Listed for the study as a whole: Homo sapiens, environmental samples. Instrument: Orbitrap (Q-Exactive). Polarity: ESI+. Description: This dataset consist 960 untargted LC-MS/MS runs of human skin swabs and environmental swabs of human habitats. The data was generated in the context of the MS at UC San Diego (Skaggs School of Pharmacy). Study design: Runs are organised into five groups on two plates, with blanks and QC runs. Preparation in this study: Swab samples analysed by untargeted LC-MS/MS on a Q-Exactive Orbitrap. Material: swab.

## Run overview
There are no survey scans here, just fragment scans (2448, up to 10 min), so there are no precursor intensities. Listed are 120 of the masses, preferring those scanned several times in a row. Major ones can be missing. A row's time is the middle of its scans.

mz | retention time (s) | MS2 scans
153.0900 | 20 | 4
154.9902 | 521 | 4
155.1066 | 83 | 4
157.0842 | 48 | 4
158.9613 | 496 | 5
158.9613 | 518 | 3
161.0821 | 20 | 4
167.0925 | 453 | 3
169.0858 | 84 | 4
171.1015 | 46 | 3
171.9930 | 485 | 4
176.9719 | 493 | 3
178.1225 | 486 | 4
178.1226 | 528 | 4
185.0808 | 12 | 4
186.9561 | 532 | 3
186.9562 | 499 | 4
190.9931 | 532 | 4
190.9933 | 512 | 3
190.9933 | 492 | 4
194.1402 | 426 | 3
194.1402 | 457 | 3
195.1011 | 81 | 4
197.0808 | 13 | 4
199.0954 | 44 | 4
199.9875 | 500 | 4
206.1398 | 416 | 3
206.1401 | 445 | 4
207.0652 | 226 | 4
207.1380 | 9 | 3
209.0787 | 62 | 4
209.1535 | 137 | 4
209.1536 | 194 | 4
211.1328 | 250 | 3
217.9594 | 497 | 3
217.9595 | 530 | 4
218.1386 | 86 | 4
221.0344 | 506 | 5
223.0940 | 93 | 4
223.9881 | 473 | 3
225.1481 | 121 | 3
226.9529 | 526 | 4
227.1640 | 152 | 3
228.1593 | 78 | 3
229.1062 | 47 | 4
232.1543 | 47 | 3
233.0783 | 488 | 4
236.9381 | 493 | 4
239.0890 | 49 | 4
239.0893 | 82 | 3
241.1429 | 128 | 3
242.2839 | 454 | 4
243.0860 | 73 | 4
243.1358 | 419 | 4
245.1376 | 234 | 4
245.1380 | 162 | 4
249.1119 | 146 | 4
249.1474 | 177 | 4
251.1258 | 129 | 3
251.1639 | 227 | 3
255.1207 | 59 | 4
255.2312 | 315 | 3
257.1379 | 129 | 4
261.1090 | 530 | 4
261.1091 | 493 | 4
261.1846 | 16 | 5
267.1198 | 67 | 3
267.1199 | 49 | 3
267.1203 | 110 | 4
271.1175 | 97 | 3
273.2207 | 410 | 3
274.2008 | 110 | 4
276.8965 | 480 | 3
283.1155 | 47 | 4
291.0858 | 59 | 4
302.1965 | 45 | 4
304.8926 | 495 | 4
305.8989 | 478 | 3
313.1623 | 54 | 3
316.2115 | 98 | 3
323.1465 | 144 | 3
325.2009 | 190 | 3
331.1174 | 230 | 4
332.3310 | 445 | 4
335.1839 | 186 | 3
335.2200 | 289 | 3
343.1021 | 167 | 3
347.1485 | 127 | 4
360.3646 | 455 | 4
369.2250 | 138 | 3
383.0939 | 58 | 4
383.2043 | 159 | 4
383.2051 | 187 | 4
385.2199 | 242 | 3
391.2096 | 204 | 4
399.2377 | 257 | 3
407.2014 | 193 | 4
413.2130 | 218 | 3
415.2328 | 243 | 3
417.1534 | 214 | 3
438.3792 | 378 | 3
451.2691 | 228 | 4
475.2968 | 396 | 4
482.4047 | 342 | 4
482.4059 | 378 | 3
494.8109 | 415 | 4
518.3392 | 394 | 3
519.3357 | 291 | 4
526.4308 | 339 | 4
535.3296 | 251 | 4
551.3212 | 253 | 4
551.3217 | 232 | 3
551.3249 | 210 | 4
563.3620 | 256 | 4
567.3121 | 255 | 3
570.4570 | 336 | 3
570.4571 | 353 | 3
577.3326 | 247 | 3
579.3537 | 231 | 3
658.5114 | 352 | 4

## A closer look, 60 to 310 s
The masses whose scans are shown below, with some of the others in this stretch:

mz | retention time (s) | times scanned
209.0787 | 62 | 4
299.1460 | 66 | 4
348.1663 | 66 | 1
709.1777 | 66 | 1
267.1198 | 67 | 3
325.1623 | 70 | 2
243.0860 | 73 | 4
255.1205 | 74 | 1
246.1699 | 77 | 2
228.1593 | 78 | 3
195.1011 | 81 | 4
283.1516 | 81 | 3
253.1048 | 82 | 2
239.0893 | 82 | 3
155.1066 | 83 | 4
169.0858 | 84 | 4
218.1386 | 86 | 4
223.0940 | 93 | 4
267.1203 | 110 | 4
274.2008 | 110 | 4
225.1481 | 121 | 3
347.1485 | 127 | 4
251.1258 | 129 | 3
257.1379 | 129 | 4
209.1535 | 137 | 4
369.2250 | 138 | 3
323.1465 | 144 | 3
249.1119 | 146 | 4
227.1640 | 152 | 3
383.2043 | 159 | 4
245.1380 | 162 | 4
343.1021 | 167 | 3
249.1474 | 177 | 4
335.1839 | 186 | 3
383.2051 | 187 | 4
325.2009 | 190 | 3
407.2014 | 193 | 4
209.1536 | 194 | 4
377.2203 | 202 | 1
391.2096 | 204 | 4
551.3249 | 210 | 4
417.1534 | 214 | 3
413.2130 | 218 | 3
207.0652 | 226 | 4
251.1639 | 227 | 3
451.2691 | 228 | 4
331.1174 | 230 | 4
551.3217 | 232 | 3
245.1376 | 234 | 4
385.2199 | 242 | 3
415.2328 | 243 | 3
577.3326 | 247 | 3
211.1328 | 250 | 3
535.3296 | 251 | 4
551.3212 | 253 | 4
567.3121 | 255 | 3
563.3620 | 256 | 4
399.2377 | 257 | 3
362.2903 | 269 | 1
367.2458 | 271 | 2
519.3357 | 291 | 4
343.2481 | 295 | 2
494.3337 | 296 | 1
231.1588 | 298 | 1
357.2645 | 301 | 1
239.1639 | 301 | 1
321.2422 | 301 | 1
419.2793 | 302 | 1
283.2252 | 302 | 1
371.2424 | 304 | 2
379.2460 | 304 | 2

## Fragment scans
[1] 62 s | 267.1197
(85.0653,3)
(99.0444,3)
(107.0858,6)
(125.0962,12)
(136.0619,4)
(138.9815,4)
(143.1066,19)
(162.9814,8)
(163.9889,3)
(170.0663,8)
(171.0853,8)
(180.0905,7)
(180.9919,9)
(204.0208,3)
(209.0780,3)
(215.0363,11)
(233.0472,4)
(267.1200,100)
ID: Tentative composition C12H20NaO5+. A better scan would help confirm this.

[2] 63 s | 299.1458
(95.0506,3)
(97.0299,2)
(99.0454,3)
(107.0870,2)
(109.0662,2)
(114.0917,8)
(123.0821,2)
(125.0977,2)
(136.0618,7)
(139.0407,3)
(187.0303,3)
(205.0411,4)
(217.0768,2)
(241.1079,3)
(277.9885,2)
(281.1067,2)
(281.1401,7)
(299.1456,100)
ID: Tentative composition C13H24NaO6+. A better scan would help confirm this.

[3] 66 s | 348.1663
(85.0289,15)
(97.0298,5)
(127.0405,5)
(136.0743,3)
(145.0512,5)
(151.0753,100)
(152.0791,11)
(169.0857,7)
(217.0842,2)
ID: Fragments with one fitting formula: 145.0512 C7H5N4+, 85.0289 C4H5O2+. Ranked ion formulas (unconfirmed): C16H22N5O4+, score 0.38. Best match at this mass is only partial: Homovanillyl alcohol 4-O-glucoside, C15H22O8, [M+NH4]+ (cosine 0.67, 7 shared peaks).

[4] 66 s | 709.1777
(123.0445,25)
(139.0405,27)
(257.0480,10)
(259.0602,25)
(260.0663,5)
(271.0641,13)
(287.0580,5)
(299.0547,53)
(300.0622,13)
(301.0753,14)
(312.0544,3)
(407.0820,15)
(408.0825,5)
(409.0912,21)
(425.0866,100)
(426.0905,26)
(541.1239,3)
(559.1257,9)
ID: [M+H]+ of C35H32O16; a weak lead is Epicatechin-(2alpha->7,4alpha->8)-epicatechin 3-arabinoside, Oc1cc(O)c2c(c1)OC1(c3ccc(O)c(O)c3)Oc3cc(O)c4c(c3C2C1OC1OCC(O)C(O)C1O)OC(c1ccc(O)c(O)c1)C(O)C4 or something close to it. (p = 0.52). Likely class: Flavonoids.
Annotated peaks:
  m/z 123.0445 C7H7O2+
  m/z 259.0602 C14H11O5+
  m/z 299.0547 C16H11O6+
  m/z 300.0622 C16H12O6+•
  m/z 407.0820 C15H19O13+
  m/z 409.0912 C22H17O8+
  m/z 425.0866 C22H17O9+
  m/z 559.1257 C30H23O11+
Candidates for C35H32O16 [M+H]+, with the chance of each:
  Epicatechin-(2alpha->7,4alpha->8)-epicatechin 3-arabinoside, Oc1cc(O)c2c(c1)OC1(c3ccc(O)c(O)c3)Oc3cc(O)c4c(c3C2C1OC1OCC(O)C(O)C1O)OC(c1ccc(O)c(O)c1)C(O)C4: 0.41
  Oc1cc(O)c2c(c1)OC1(c3ccc(O)c(O)c3)Oc3cc(O)c4c(c3C2C1O)OC(c1ccc(O)c(O)c1)C(OC1OCC(O)C(O)C1O)C4 (in silico): 0.06
  not listed: 0.53

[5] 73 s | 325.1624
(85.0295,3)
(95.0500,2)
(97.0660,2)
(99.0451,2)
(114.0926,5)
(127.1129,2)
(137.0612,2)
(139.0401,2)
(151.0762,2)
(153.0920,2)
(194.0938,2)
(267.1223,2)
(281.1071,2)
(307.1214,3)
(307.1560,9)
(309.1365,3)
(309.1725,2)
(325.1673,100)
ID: Fragments with one fitting formula: 153.0920 C9H13O2+, 95.0500 C6H7O+. No formula scored well. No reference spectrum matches.

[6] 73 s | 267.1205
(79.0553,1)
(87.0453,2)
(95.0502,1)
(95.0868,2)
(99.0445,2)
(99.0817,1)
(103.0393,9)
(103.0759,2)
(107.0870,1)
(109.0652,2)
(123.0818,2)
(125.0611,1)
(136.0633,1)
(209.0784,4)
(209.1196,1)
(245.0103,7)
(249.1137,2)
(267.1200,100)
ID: Tentative composition C12H20NaO5+. A better scan would help confirm this.

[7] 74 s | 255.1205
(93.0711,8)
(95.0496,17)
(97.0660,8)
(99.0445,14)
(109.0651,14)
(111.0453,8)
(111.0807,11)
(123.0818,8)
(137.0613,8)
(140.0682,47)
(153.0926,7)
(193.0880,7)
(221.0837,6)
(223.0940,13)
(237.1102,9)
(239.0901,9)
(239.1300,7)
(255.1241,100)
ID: Neutral losses: H2O to 237.1102, CH4O to 223.0940. Fragments with one fitting formula: 111.0807 C7H11O+, 99.0445 C5H7O2+. No formula scored well. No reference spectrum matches.

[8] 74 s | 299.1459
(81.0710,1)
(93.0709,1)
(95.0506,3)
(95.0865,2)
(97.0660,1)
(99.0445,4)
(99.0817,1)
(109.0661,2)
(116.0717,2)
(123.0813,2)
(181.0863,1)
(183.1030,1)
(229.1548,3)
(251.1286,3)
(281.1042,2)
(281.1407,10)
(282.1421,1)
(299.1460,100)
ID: Composition C13H24NaO6+; not identified further. A better scan would help confirm this.

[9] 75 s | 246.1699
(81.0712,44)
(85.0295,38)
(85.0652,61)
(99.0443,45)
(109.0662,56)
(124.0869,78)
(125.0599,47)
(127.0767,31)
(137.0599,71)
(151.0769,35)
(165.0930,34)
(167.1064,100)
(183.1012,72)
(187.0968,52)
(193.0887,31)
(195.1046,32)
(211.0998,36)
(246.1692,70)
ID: Tentative composition C12H24NO4+.

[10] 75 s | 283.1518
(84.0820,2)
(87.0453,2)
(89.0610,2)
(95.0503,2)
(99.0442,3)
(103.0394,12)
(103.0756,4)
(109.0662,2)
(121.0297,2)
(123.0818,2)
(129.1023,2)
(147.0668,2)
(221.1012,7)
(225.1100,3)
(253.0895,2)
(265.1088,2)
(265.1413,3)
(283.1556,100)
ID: Neutral losses: H2O to 265.1413. Fragments with one fitting formula: 147.0668 C7H7N4+, 129.1023 C6H13N2O+, 103.0756 C5H11O2+, 103.0394 C4H7O3+, 99.0442 C5H7O2+. No formula scored well. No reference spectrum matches.

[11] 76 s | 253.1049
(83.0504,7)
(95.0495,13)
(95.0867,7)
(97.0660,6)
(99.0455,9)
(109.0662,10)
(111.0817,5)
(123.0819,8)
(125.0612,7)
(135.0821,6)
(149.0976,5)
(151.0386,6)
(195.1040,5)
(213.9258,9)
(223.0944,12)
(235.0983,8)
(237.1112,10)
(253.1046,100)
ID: Tentative composition C11H18NaO5+.

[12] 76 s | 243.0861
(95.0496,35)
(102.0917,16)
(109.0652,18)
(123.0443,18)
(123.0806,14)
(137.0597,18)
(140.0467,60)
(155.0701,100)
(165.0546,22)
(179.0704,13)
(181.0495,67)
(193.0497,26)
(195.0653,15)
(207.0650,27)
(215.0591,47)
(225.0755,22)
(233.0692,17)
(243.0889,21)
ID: [M+H]+ of C11H14O6; best candidate, uncertain: 2,3-dihydroxy-1-(4-hydroxy-3,5-dimethoxyphenyl)propan-1-one, COc1cc(C(=O)C(O)CO)cc(OC)c1O. (p = 0.57).
Annotated peaks:
  m/z 95.0496 C6H7O+
  m/z 109.0652 C7H9O+
  m/z 123.0443 C7H7O2+
  m/z 137.0597 C8H9O2+
  m/z 140.0467 C7H8O3+•
  m/z 155.0701 C8H11O3+ loss of C3H4O3
  m/z 165.0546 C9H9O3+ loss of C2H6O3
  m/z 179.0704 C10H11O3+ loss of CH2O2 + H2O
  m/z 181.0495 C9H9O4+ loss of C2H6O2
  m/z 193.0497 C10H9O4+
  m/z 195.0653 C10H11O4+ loss of CH4O2
  m/z 207.0650 C11H11O4+ loss of 2 H2O
  m/z 225.0755 C11H13O5+ loss of H2O
  m/z 243.0889 precursor
Candidates for C11H14O6 [M+H]+, with the chance of each:
  2,3-dihydroxy-1-(4-hydroxy-3,5-dimethoxyphenyl)propan-1-one, COc1cc(C(=O)C(O)CO)cc(OC)c1O: 0.57
  methyl 2-hydroxy-2-(4-hydroxy-3,5-dimethoxyphenyl)acetate, COC(=O)C(O)c1cc(OC)c(O)c(OC)c1: 0.04
  syringylglycerol, COc1cc(C(=O)OCCO)cc(OC)c1O: 0.03
  not listed: 0.36

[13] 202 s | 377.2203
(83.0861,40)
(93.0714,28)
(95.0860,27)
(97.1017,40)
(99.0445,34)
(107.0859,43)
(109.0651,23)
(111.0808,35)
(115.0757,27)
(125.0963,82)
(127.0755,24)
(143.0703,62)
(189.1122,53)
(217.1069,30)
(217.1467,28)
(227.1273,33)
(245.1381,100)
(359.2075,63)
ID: The ion at 189.1122 would be the monomer if this is a proton-bound dimer. Fragments with one fitting formula: 127.0755 C7H11O2+, 115.0757 C6H11O2+, 111.0808 C7H11O+, 109.0651 C7H9O+, 107.0859 C8H11+, 99.0445 C5H7O2+, 97.1017 C7H13+, 95.0860 C7H11+, 83.0861 C6H11+. No formula scored well. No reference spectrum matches.

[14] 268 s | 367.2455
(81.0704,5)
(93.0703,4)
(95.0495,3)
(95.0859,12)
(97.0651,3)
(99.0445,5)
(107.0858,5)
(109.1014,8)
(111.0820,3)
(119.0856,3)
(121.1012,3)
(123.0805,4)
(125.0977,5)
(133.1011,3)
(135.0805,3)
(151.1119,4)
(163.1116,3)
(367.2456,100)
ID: Tentatively the lipid FA 18:1;O3 methyl ester (C19H36O5, [M+Na]+). This ion alone may not settle the call. (p = 0.61).
Annotated peaks:
  m/z 81.0704 C6H9+
  m/z 93.0703 C7H9+
  m/z 95.0495 C6H7O+
  m/z 95.0859 C7H11+
  m/z 97.0651 C6H9O+
  m/z 99.0445 C5H7O2+
  m/z 107.0858 C8H11+
  m/z 109.1014 C8H13+
  m/z 119.0856 C9H11+
  m/z 151.1119 C10H15O+
  m/z 163.1116 C11H15O+
  m/z 367.2456 precursor

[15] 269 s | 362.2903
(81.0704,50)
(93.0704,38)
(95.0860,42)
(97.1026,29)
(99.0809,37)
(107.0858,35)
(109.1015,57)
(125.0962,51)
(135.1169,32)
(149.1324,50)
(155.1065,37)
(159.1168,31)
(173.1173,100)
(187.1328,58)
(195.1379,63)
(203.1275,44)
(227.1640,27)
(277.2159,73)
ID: Elutes with scan 14, and the two masses fit one molecule, C19H36O5, as [M+Na]+ there and [M+NH4]+ here. The ion is then C19H40NO5+.
Annotated peaks:
  m/z 81.0704 C6H9+
  m/z 93.0704 C7H9+
  m/z 95.0860 C7H11+
  m/z 99.0809 C6H11O+
  m/z 107.0858 C8H11+
  m/z 109.1015 C8H13+
  m/z 135.1169 C10H15+
  m/z 149.1324 C11H17+
  m/z 155.1065 C9H15O2+
  m/z 159.1168 C12H15+
  m/z 173.1173 C9H17O3+
  m/z 187.1328 C10H19O3+
  m/z 195.1379 C12H19O2+
  m/z 203.1275 C10H19O4+
  m/z 277.2159 C18H29O2+

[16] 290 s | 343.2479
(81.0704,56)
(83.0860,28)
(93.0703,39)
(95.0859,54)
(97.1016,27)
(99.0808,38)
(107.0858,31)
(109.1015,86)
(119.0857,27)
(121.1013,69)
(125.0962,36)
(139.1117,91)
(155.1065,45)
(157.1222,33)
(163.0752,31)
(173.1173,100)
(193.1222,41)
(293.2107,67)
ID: Ion C19H35O5+, likely [M+H]+ of C19H34O5; structure open. (p = 0.85).
Annotated peaks:
  m/z 81.0704 C6H9+
  m/z 83.0860 C6H11+
  m/z 93.0703 C7H9+
  m/z 95.0859 C7H11+
  m/z 97.1016 C7H13+
  m/z 99.0808 C6H11O+
  m/z 107.0858 C8H11+
  m/z 109.1015 C8H13+
  m/z 119.0857 C9H11+
  m/z 139.1117 C9H15O+
  m/z 155.1065 C9H15O2+
  m/z 157.1222 C9H17O2+
  m/z 163.0752 C10H11O2+
  m/z 173.1173 C9H17O3+
  m/z 293.2107 C18H29O3+

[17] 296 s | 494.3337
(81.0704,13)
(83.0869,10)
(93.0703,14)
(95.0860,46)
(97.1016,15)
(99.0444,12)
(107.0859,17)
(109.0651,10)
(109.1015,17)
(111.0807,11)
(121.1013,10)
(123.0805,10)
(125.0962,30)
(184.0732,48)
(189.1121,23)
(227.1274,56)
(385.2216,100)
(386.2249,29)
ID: Fragments with one fitting formula: 111.0807 C7H11O+, 109.1015 C8H13+, 109.0651 C7H9O+, 107.0859 C8H11+, 99.0444 C5H7O2+, 97.1016 C7H13+, 95.0860 C7H11+, 93.0703 C7H9+, 81.0704 C6H9+. No formula scored well. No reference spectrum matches.

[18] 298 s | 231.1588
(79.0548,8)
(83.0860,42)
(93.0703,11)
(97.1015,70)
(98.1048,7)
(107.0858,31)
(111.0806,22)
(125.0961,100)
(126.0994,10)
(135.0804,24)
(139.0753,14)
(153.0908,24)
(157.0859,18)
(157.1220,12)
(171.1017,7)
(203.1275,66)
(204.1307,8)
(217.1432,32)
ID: Ion C12H23O4+, likely [M+H]+ of C12H22O4; structure open. (p = 0.97). Likely class: Fatty Acyls.
Annotated peaks:
  m/z 79.0548 C6H7+
  m/z 83.0860 C6H11+
  m/z 93.0703 C7H9+
  m/z 97.1015 C7H13+
  m/z 107.0858 C8H11+
  m/z 111.0806 C7H11O+
  m/z 153.0908 C9H13O2+
  m/z 157.0859 C8H13O3+ loss of C4H10O
  m/z 157.1220 C9H17O2+ loss of C3H6O2
  m/z 171.1017 C9H15O3+ loss of C3H8O
  m/z 203.1275 C10H19O4+ loss of C2H4
  m/z 217.1432 C11H21O4+ loss of CH2

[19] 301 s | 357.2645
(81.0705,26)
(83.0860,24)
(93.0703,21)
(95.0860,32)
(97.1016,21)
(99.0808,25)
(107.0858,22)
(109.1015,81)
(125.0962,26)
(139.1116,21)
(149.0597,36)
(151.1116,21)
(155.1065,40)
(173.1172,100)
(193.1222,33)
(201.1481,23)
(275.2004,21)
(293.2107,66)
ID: Composition C20H37O5+; not identified further. This ion alone may not settle the call. (p = 0.94).
Annotated peaks:
  m/z 81.0705 C6H9+
  m/z 83.0860 C6H11+
  m/z 93.0703 C7H9+
  m/z 95.0860 C7H11+
  m/z 97.1016 C7H13+
  m/z 99.0808 C6H11O+
  m/z 107.0858 C8H11+
  m/z 109.1015 C8H13+
  m/z 139.1116 C9H15O+
  m/z 149.0597 C9H9O2+
  m/z 151.1116 C10H15O+
  m/z 155.1065 C9H15O2+
  m/z 173.1172 C9H17O3+
  m/z 193.1222 C12H17O2+
  m/z 201.1481 C11H21O3+
  m/z 275.2004 C18H27O2+
  m/z 293.2107 C18H29O3+

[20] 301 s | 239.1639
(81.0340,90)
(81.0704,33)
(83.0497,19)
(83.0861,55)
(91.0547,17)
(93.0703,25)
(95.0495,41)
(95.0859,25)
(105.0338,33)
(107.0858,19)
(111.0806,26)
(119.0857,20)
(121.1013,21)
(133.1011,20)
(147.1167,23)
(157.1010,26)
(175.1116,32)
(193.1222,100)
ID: Composition C14H23O3+; not identified further. (p = 1.00).
Annotated peaks:
  m/z 81.0340 C5H5O+
  m/z 81.0704 C6H9+
  m/z 83.0497 C5H7O+
  m/z 83.0861 C6H11+
  m/z 91.0547 C7H7+
  m/z 93.0703 C7H9+
  m/z 95.0495 C6H7O+
  m/z 95.0859 C7H11+
  m/z 105.0338 C7H5O+
  m/z 107.0858 C8H11+
  m/z 111.0806 C7H11O+
  m/z 119.0857 C9H11+
  m/z 147.1167 C11H15+ loss of C3H8O3
  m/z 157.1010 C12H13+
  m/z 175.1116 C12H15O+
  m/z 193.1222 C12H17O2+ loss of C2H6O

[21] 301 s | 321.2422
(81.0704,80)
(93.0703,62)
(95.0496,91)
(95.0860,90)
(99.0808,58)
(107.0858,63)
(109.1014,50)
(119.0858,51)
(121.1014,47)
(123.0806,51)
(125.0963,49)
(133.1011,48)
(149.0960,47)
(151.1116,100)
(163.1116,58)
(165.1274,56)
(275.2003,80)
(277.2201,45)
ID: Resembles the [M+H-H2O]+ spectrum of FA 18:3;O2 (m/z 293.2111); the precursor differs by +C2H4. That gives C20H33O3+. Treat the relationship as a lead only.
Annotated peaks:
  m/z 81.0704 C6H9+
  m/z 93.0703 C7H9+
  m/z 95.0496 C6H7O+
  m/z 95.0860 C7H11+
  m/z 99.0808 C6H11O+
  m/z 107.0858 C8H11+
  m/z 109.1014 C8H13+
  m/z 119.0858 C9H11+
  m/z 151.1116 C10H15O+
  m/z 163.1116 C11H15O+
  m/z 165.1274 C11H17O+
  m/z 275.2003 C18H27O2+ loss of C2H6O

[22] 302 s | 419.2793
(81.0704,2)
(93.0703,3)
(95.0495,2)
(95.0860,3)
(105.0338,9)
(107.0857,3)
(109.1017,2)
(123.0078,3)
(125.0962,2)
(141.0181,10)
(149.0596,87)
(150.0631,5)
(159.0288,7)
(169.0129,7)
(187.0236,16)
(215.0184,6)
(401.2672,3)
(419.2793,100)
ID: The ion is best explained as C25H39O5+.
Annotated peaks:
  m/z 105.0338 C7H5O+
  m/z 141.0181 C6H5O4+
  m/z 149.0596 C9H9O2+
  m/z 159.0288 C6H7O5+
  m/z 169.0129 C7H5O5+
  m/z 419.2793 precursor

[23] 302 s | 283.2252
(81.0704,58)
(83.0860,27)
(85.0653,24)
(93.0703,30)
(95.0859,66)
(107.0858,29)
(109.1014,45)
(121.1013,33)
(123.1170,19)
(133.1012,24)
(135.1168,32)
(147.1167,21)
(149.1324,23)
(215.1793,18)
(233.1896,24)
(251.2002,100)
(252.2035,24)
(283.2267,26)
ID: Tentatively the lipid FA 16:2;O methyl ester (C17H30O3, [M+H]+). (p = 0.79).
Annotated peaks:
  m/z 81.0704 C6H9+
  m/z 83.0860 C6H11+
  m/z 85.0653 C5H9O+
  m/z 93.0703 C7H9+
  m/z 95.0859 C7H11+
  m/z 107.0858 C8H11+
  m/z 109.1014 C8H13+
  m/z 123.1170 C9H15+
  m/z 135.1168 C10H15+
  m/z 147.1167 C11H15+
  m/z 149.1324 C11H17+
  m/z 215.1793 C16H23+
  m/z 233.1896 C16H25O+
  m/z 251.2002 C16H27O2+ loss of CH4O
  m/z 283.2267 precursor

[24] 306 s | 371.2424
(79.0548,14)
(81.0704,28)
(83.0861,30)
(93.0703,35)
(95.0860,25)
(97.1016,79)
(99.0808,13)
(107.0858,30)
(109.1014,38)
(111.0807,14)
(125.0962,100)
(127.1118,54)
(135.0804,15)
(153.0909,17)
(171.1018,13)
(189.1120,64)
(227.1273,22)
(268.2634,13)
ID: Ranked ion formulas (unconfirmed): C20H35O6+, score 0.86. Top candidate: [M+H]+ of C20H34O6. Under C20H35O6+: fragment formulas: 227.1273 C12H19O4+, 189.1120 C9H17O4+, 171.1018 C9H15O3+, 153.0909 C9H13O2+, 127.1118 C8H15O+, 111.0807 C7H11O+, 109.1014 C8H13+, 107.0858 C8H11+, 99.0808 C6H11O+, 97.1016 C7H13+, 95.0860 C7H11+, 93.0703 C7H9+, 83.0861 C6H11+, 81.0704 C6H9+, 79.0548 C6H7+. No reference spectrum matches.

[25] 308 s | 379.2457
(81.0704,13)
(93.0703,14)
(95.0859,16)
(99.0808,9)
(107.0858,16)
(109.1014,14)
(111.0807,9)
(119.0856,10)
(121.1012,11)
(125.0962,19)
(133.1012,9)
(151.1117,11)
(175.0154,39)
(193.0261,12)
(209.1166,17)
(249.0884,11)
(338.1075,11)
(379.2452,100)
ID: Fragments with one fitting formula: 119.0856 C9H11+, 111.0807 C7H11O+, 109.1014 C8H13+, 107.0858 C8H11+, 99.0808 C6H11O+, 95.0859 C7H11+, 93.0703 C7H9+, 81.0704 C6H9+. No formula scored well. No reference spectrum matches.

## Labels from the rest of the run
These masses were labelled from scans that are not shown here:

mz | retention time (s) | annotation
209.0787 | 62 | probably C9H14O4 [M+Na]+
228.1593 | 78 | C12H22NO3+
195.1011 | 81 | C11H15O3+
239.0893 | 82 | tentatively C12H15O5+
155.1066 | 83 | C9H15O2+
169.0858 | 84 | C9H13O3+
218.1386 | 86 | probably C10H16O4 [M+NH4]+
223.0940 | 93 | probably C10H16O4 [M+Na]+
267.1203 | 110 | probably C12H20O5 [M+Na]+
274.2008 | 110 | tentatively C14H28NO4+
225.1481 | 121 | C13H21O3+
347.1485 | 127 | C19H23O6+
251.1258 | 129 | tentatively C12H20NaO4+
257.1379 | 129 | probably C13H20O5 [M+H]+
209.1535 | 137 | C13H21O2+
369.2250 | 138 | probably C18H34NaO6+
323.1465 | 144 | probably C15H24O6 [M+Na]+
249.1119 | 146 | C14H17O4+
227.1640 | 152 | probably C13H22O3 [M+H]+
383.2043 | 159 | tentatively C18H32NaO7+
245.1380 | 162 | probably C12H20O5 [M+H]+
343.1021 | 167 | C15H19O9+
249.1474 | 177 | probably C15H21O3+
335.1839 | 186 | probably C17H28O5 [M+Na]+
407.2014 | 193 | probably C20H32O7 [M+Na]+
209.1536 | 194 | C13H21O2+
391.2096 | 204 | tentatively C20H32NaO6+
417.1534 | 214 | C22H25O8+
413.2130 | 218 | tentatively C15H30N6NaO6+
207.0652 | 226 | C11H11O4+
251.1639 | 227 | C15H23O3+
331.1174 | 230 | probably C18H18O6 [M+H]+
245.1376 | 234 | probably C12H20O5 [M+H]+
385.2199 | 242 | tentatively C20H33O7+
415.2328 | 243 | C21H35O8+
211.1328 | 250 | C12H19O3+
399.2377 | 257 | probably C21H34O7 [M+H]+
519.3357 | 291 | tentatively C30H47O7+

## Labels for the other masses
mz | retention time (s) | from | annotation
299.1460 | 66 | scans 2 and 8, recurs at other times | tentatively C13H24NaO6+ (perhaps background, or a peak's tail)
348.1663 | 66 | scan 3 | unassigned
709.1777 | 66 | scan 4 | tentatively Epicatechin-(2alpha->7,4alpha->8)-epicatechin 3-arabinoside or an isomer, C35H32O16 [M+H]+
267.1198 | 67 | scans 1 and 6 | tentatively C12H20NaO5+
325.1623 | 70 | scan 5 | unassigned
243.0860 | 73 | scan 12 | tentatively 2,3-dihydroxy-1-(4-hydroxy-3,5-dimethoxyphenyl)propan-1-one, C11H14O6 [M+H]+
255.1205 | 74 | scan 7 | unassigned
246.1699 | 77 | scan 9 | tentatively C12H24NO4+
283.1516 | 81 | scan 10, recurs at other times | unassigned (perhaps background, or a peak's tail)
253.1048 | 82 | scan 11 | tentatively C11H18NaO5+
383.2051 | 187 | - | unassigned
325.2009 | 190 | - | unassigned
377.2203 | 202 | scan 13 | unassigned
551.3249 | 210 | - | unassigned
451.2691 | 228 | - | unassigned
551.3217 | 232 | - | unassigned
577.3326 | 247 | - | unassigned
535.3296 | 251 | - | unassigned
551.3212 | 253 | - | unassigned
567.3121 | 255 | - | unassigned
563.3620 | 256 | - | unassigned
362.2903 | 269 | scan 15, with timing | probably [M+NH4]+ of the molecule that gives 367.2458 (tentatively FA 18:1;O3 methyl ester)
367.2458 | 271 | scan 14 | tentatively FA 18:1;O3 methyl ester, C19H36O5 [M+Na]+
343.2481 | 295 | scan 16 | probably C19H34O5 [M+H]+
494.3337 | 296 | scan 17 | unassigned
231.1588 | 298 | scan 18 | probably C12H22O4 [M+H]+
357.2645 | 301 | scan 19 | probably C20H37O5+
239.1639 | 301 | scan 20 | C14H23O3+
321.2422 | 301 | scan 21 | C20H33O3+
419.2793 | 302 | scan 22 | C25H39O5+
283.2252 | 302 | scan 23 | tentatively FA 16:2;O methyl ester, C17H30O3 [M+H]+
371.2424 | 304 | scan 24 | unassigned
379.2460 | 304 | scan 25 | unassigned

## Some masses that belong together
- At 271 s, 2 masses probably come from one molecule, tentatively FA 18:1;O3 methyl ester (C19H36O5): 367.2458 [M+Na]+ and 362.2903 [M+NH4]+.